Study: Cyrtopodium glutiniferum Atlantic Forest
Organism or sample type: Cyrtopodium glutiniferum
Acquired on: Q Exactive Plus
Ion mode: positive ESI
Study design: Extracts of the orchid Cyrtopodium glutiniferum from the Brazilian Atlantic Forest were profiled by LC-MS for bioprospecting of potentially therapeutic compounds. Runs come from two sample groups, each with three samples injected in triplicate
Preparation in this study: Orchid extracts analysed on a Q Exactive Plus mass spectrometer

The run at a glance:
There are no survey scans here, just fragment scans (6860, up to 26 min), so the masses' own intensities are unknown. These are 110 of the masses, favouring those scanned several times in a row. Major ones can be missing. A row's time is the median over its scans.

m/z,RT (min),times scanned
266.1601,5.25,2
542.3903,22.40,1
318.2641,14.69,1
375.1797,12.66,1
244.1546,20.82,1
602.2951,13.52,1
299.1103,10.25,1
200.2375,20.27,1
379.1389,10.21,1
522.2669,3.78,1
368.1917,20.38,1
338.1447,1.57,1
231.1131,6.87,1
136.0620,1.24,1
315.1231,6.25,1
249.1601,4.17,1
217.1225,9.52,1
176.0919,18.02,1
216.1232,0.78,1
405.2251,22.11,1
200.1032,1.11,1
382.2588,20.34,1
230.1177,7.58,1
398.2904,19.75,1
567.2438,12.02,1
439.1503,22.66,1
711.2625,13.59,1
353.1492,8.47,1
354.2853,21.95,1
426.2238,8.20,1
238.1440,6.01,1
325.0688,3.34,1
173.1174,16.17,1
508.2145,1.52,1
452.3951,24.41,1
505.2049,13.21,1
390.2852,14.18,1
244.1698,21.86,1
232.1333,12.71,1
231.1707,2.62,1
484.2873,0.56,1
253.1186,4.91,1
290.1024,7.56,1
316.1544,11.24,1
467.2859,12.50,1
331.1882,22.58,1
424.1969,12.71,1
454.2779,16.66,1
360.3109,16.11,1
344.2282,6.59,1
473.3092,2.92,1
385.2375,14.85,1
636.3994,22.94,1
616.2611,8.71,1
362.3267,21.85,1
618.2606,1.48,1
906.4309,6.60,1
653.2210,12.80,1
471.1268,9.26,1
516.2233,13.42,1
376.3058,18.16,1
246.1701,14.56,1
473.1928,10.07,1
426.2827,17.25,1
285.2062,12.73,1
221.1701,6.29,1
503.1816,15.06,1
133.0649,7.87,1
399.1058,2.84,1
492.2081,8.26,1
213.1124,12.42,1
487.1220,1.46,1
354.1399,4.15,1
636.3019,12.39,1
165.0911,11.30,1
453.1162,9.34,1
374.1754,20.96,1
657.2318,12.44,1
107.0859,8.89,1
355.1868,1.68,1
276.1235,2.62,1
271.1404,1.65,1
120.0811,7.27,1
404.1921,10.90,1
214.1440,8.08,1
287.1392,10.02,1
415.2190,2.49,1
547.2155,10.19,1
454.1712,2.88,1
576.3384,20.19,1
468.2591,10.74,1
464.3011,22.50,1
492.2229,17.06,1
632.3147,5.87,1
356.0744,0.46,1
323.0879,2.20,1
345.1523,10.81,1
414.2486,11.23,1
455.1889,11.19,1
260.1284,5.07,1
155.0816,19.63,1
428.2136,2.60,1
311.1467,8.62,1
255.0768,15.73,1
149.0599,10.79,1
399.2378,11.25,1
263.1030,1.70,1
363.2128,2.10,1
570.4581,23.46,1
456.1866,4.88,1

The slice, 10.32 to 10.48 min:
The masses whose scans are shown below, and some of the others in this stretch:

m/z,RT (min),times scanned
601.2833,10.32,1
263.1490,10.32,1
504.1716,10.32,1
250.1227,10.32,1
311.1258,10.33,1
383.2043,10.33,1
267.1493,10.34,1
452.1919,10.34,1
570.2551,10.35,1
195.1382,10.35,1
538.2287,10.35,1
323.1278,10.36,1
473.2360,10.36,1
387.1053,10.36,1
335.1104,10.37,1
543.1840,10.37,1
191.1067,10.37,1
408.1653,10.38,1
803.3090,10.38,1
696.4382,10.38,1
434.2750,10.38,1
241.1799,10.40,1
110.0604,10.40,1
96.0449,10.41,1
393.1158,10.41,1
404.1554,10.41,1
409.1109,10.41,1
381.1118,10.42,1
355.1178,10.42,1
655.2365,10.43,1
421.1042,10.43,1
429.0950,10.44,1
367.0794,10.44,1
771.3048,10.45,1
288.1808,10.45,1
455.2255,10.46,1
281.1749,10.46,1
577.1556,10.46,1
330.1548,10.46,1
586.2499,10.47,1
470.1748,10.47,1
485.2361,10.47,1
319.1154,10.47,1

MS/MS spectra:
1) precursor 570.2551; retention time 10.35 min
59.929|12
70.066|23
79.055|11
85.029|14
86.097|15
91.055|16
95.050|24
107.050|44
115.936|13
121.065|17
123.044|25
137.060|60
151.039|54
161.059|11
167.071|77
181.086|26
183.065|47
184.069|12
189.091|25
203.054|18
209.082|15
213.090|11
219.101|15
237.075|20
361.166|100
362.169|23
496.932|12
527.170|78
Fragment formulas: 361.166 C20H25O6+, 167.071 C9H11O3+, 137.060 C8H9O2+. Ion formula probably C27H40NO12+.

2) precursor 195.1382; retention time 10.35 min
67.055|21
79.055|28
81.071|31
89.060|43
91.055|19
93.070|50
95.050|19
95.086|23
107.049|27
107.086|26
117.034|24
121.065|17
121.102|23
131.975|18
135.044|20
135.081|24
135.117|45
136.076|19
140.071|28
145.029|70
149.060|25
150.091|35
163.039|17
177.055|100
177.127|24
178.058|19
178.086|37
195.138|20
Precursor loses H2O to 177.127, C2H4O2 to 135.117. Assigned ions: 135.117 C10H15+, 93.070 C7H9+, 81.071 C6H9+. Composition C12H19O2+; not identified further.

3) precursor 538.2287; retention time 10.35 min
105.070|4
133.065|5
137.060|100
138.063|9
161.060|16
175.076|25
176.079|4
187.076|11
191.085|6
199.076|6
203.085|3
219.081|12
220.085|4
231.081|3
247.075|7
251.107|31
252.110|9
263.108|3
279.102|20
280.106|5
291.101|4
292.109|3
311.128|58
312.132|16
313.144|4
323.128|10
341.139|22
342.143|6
Fragments: 311.128 C19H19O4+, 251.107 C17H15O2+, 175.076 C11H11O2+, 137.060 C8H9O2+. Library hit: Dehydrodiconiferyl alcohol 4-O-beta-D-glucopyranoside; C26H32O11; [M+NH4]+; COc1cc(C2Oc3c(OC)cc(C=CCO)cc3C2CO)ccc1OC1OC(CO)C(O)C(O)C1O. Isomers are not excluded.

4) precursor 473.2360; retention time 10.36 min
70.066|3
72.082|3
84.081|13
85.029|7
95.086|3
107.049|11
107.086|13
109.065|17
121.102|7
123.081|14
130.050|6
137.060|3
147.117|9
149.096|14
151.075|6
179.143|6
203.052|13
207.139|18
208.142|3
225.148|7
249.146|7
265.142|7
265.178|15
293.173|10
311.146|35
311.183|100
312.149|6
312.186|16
Precursor loses C6H10O5 to 311.183. Fragments with one fitting formula: 149.096 C10H13O+, 123.081 C8H11O+, 109.065 C7H9O+, 107.086 C8H11+, 84.081 C5H10N+. No formula scored well. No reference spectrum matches.

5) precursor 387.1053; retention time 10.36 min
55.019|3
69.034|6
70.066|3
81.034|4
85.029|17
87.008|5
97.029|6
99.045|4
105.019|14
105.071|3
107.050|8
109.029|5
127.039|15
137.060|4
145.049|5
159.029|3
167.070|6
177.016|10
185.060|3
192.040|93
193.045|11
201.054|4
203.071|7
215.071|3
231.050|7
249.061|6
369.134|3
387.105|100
Fragments with one fitting formula: 127.039 C6H7O3+, 107.050 C7H7O+, 105.019 C3H5O4+, 97.029 C5H5O2+, 85.029 C4H5O2+. No formula scored well. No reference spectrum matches.

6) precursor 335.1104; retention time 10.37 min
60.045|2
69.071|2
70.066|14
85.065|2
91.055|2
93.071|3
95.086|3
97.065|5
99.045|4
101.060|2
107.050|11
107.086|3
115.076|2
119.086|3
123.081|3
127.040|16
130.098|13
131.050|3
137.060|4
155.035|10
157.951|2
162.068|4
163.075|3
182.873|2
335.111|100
Fragments with one fitting formula: 155.035 C7H7O4+, 130.098 C5H12N3O+, 127.040 C6H7O3+, 107.050 C7H7O+, 70.066 C4H8N+. Tentative formulas, best first: C13H15N6O5+ 0.18. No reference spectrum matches.

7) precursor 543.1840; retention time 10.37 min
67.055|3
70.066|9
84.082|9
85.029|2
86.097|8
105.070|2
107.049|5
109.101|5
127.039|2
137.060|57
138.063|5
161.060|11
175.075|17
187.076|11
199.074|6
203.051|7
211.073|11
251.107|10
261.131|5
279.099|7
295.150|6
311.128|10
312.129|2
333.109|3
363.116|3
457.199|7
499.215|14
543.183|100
Comes out with scan 3, and together they fit one molecule, C26H32O11, as [M+NH4]+ there and [M+Na]+ here. From this scan alone: Fragments with one fitting formula: 86.097 C5H12N+, 84.082 C5H10N+, 67.055 C5H7+. No formula scored well. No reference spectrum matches.

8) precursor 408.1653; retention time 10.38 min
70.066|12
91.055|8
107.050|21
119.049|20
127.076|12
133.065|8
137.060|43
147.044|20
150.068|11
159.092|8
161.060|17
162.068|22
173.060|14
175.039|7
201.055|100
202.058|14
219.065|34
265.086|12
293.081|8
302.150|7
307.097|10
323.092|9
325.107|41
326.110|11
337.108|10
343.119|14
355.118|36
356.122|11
Assigned ions: 201.055 C12H9O3+, 137.060 C8H9O2+. Likely formula C20H22O8 ([M+NH4]+, ion C20H26NO8+).

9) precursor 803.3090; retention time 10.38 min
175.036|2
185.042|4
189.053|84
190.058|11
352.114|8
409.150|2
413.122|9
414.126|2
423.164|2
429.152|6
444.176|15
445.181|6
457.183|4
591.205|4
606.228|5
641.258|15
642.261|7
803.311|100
Assigned product ions: 641.258 C32H42NaO12+, 413.122 C20H22NaO8+, 189.053 C9H10NaO3+, 185.042 C6H10NaO5+. Likely formula C38H52O17 ([M+Na]+, ion C38H52NaO17+).
Candidates for C38H52O17 [M+Na]+, with the chance of each:
  COc1cc(C(O)C(CO)Oc2c(OC)cc(CC(CO)C(CO)Cc3cc(OC)c(OC4OC(CO)C(O)C(O)C4O)c(OC)c3)cc2OC)ccc1O (in silico) (0.14)
  other (0.86)

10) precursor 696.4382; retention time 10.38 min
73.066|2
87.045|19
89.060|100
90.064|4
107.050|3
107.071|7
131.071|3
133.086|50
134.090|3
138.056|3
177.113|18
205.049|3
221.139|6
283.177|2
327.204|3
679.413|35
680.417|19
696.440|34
Precursor loses NH3 to 679.413. Peaks explained: 679.413 C30H63O16+, 133.086 C6H13O3+, 89.060 C4H9O2+. [M+NH4]+ of C30H62O16, probably HO-PEG15-OH, OCCOCCOCCOCCOCCOCCOCCOCCOCCOCCOCCOCCOCCOCCOCCO. Class: Organooxygen compounds.
Candidates for C30H62O16 [M+NH4]+, with the chance of each:
  HO-PEG15-OH, OCCOCCOCCOCCOCCOCCOCCOCCOCCOCCOCCOCCOCCOCCOCCO (0.86)
  other (0.14)

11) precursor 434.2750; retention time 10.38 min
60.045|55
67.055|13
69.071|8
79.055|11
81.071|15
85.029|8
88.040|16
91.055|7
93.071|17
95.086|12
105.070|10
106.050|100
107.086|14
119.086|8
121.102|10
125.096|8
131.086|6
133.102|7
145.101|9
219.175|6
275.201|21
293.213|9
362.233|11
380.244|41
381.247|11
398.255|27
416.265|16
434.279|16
Assigned product ions: 398.255 C21H36NO6+, 380.244 C21H34NO5+, 275.201 C18H27O2+, 106.050 C3H8NO3+, 93.071 C7H9+, 60.045 C2H6NO+. Likely formula C21H39NO8 ([M+H]+, ion C21H40NO8+).

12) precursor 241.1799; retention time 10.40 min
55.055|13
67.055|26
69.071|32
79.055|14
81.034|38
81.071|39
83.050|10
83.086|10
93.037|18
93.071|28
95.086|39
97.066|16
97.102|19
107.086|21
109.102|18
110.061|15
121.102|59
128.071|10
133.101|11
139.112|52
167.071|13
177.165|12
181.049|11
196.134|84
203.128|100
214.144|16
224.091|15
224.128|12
Precursor loses CH2O2 + H2O to 177.165. Peaks explained: 139.112 C9H15O+, 121.102 C9H13+. Composition C14H25O3+; not identified further.

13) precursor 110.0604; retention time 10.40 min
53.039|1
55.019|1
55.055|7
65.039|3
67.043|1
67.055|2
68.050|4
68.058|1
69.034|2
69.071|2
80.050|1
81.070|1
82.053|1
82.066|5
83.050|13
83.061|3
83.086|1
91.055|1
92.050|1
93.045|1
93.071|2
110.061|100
Precursor loses HCN to 83.050, CO to 82.066, C2H2O to 68.050, CH3NO to 65.039. Assigned ions: 83.050 C5H7O+, 82.066 C5H8N+, 69.034 C4H5O+, 68.050 C4H6N+, 65.039 C5H5+, 55.055 C4H7+. Likely formula C6H7NO ([M+H]+, ion C6H8NO+).

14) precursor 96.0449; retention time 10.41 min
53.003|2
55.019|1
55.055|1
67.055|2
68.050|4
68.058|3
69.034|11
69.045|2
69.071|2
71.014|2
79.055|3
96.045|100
Precursor loses HCN to 69.034, CO to 68.050. Fragments with one fitting formula: 69.034 C4H5O+. No formula scored well. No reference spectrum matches.

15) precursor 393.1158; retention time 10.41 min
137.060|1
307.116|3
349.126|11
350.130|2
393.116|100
Fragment formulas: 349.126 C16H22NaO7+, 307.116 C14H20NaO6+, 137.060 C8H9O2+. Likely formula C17H22O9 ([M+Na]+, ion C17H22NaO9+). Class: Organooxygen compounds.
Candidates for C17H22O9 [M+Na]+, with the chance of each:
  O=C(O)CC(=O)OCC1OC(OCCc2ccccc2)C(O)C(O)C1O (in silico) (0.16)
  other (0.84)

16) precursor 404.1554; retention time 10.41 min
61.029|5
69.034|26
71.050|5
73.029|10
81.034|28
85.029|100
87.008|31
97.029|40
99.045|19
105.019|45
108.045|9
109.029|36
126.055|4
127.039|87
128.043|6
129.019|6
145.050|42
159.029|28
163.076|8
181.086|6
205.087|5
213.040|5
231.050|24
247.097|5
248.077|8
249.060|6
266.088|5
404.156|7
Assigned product ions: 145.050 C6H9O4+, 127.039 C6H7O3+, 105.019 C3H5O4+, 85.029 C4H5O2+. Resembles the [M+NH4]+ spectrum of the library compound (Cc1cc(OC2OC(COC(=O)CC(=O)O)C(O)C(O)C2O)c(C(C)C)cc1O, m/z 432.1864); the precursor differs by -C2H4. So [M+NH4]+ of C17H22O10.

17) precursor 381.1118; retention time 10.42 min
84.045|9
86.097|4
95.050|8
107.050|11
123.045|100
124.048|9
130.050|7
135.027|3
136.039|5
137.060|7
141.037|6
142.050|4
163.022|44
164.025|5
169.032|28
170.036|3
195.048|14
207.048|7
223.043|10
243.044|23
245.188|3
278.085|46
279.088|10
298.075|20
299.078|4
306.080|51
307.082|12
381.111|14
Precursor loses C2H5NO2 to 306.080. Assigned product ions: 306.080 C15H16NO4S+, 278.085 C14H16NO3S+, 123.045 C7H7O2+. Ion formula probably C17H21N2O6S+.

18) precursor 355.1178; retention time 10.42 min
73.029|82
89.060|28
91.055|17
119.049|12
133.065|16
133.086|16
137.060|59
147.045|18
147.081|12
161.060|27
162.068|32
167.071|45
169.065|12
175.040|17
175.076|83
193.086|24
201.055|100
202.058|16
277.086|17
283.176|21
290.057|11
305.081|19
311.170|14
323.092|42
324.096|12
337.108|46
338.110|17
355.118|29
Comes out with scan 8, and together they fit one molecule, C20H22O8, as [M+NH4]+ there and [M+H-2H2O]+ here. That would make the ion C20H19O6+.

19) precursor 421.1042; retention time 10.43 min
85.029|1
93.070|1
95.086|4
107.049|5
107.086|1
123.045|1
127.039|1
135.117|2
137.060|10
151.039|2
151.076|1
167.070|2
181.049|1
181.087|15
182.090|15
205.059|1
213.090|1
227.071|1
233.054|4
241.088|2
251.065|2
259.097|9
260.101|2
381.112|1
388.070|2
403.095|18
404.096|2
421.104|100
Precursor loses H2O to 403.095. Fragments with one fitting formula: 151.039 C8H7O3+, 135.117 C10H15+, 107.086 C8H11+, 107.049 C7H7O+, 95.086 C7H11+. No formula scored well. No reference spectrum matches.

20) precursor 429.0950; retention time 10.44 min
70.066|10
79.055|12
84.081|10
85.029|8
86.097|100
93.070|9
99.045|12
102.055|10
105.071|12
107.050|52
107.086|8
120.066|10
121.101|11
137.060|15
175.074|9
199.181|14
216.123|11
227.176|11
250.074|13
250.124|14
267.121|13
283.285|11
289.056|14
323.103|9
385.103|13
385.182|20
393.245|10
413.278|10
Appears at about the same time as scan 8, and the two masses fit one molecule, C20H22O8, as [M+NH4]+ there and [M+K]+ here. Going by this scan only: Fragments with one fitting formula: 107.050 C7H7O+, 105.071 C8H9+, 99.045 C5H7O2+, 86.097 C5H12N+, 79.055 C6H7+. No formula scored well. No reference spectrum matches.

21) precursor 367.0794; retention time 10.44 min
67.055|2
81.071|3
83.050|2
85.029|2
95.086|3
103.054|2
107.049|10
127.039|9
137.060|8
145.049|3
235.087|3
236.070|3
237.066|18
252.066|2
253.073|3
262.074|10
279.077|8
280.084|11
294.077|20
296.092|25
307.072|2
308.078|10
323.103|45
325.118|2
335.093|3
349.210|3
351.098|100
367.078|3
Ion formula probably C15H20KO8+. This ion alone may not settle the call. Much of the strong signal is not assigned to this ion.

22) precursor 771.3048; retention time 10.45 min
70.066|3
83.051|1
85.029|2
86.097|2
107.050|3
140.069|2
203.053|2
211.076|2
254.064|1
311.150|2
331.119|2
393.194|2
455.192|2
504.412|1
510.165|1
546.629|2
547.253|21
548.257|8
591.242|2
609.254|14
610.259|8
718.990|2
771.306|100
Precursor loses C6H10O5 to 609.254. Fragments with one fitting formula: 107.050 C7H7O+, 85.029 C4H5O2+, 70.066 C4H8N+. No formula scored well. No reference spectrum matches.

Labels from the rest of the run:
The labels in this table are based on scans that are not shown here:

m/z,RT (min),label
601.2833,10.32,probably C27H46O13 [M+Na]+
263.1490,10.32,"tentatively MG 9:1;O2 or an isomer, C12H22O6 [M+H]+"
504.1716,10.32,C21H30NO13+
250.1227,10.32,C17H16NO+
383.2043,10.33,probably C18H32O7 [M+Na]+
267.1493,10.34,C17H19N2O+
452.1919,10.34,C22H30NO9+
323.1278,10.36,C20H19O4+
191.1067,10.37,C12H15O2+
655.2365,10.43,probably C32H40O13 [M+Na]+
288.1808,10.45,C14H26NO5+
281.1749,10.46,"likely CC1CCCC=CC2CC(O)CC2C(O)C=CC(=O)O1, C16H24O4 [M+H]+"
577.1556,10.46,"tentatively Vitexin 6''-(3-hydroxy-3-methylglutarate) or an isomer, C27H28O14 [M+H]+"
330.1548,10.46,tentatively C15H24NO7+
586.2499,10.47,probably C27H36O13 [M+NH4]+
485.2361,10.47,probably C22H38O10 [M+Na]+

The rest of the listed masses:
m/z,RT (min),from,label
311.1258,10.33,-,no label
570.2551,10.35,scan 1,tentatively C27H40NO12+
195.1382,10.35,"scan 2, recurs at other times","C12H19O2+ (perhaps background, or a peak's tail)"
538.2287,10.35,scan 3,"putatively Dehydrodiconiferyl alcohol 4-O-beta-D-glucopyranoside or an isomer, C26H32O11 [M+NH4]+"
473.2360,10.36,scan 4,no label
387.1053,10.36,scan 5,no label
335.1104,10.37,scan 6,no label
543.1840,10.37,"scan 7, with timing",probably [M+Na]+ of the molecule that gives 538.2287 (C26H32O11)
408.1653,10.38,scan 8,probably C20H22O8 [M+NH4]+
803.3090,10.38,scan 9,probably C38H52O17 [M+Na]+
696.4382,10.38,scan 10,"likely HO-PEG15-OH, C30H62O16 [M+NH4]+, usually a lab contaminant"
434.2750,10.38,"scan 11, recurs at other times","probably C21H39NO8 [M+H]+ (perhaps background, or a peak's tail)"
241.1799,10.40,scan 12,C14H25O3+
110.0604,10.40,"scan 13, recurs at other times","probably C6H7NO [M+H]+ (perhaps background, or a peak's tail)"
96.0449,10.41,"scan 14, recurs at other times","no label (perhaps background, or a peak's tail)"
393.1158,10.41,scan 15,probably C17H22O9 [M+Na]+
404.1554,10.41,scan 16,probably C17H22O10 [M+NH4]+
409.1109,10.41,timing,probably [M+Na]+ of the molecule that gives 404.1554 (C17H22O10)
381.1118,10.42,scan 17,tentatively C17H21N2O6S+
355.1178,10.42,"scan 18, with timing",probably [M+H-2H2O]+ of the molecule that gives 408.1653 (C20H22O8)
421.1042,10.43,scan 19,no label
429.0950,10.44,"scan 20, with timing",probably [M+K]+ of the molecule that gives 408.1653 (C20H22O8)
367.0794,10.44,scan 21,tentatively C15H20KO8+ (the spectrum may be mixed)
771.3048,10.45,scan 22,no label
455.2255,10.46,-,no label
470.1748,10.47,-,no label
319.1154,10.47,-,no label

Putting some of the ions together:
- At 10.35 min, 2 masses probably come from one molecule, putatively Dehydrodiconiferyl alcohol 4-O-beta-D-glucopyranoside or an isomer (C26H32O11): 538.2287 [M+NH4]+ and 543.1840 [M+Na]+.
- At 10.38 min, 3 masses probably come from one molecule, C20H22O8: 408.1653 [M+NH4]+, 429.0950 [M+K]+ and 355.1178 [M+H-2H2O]+.
- At 10.41 min, 2 masses probably come from one molecule, C17H22O10: 404.1554 [M+NH4]+ and 409.1109 [M+Na]+.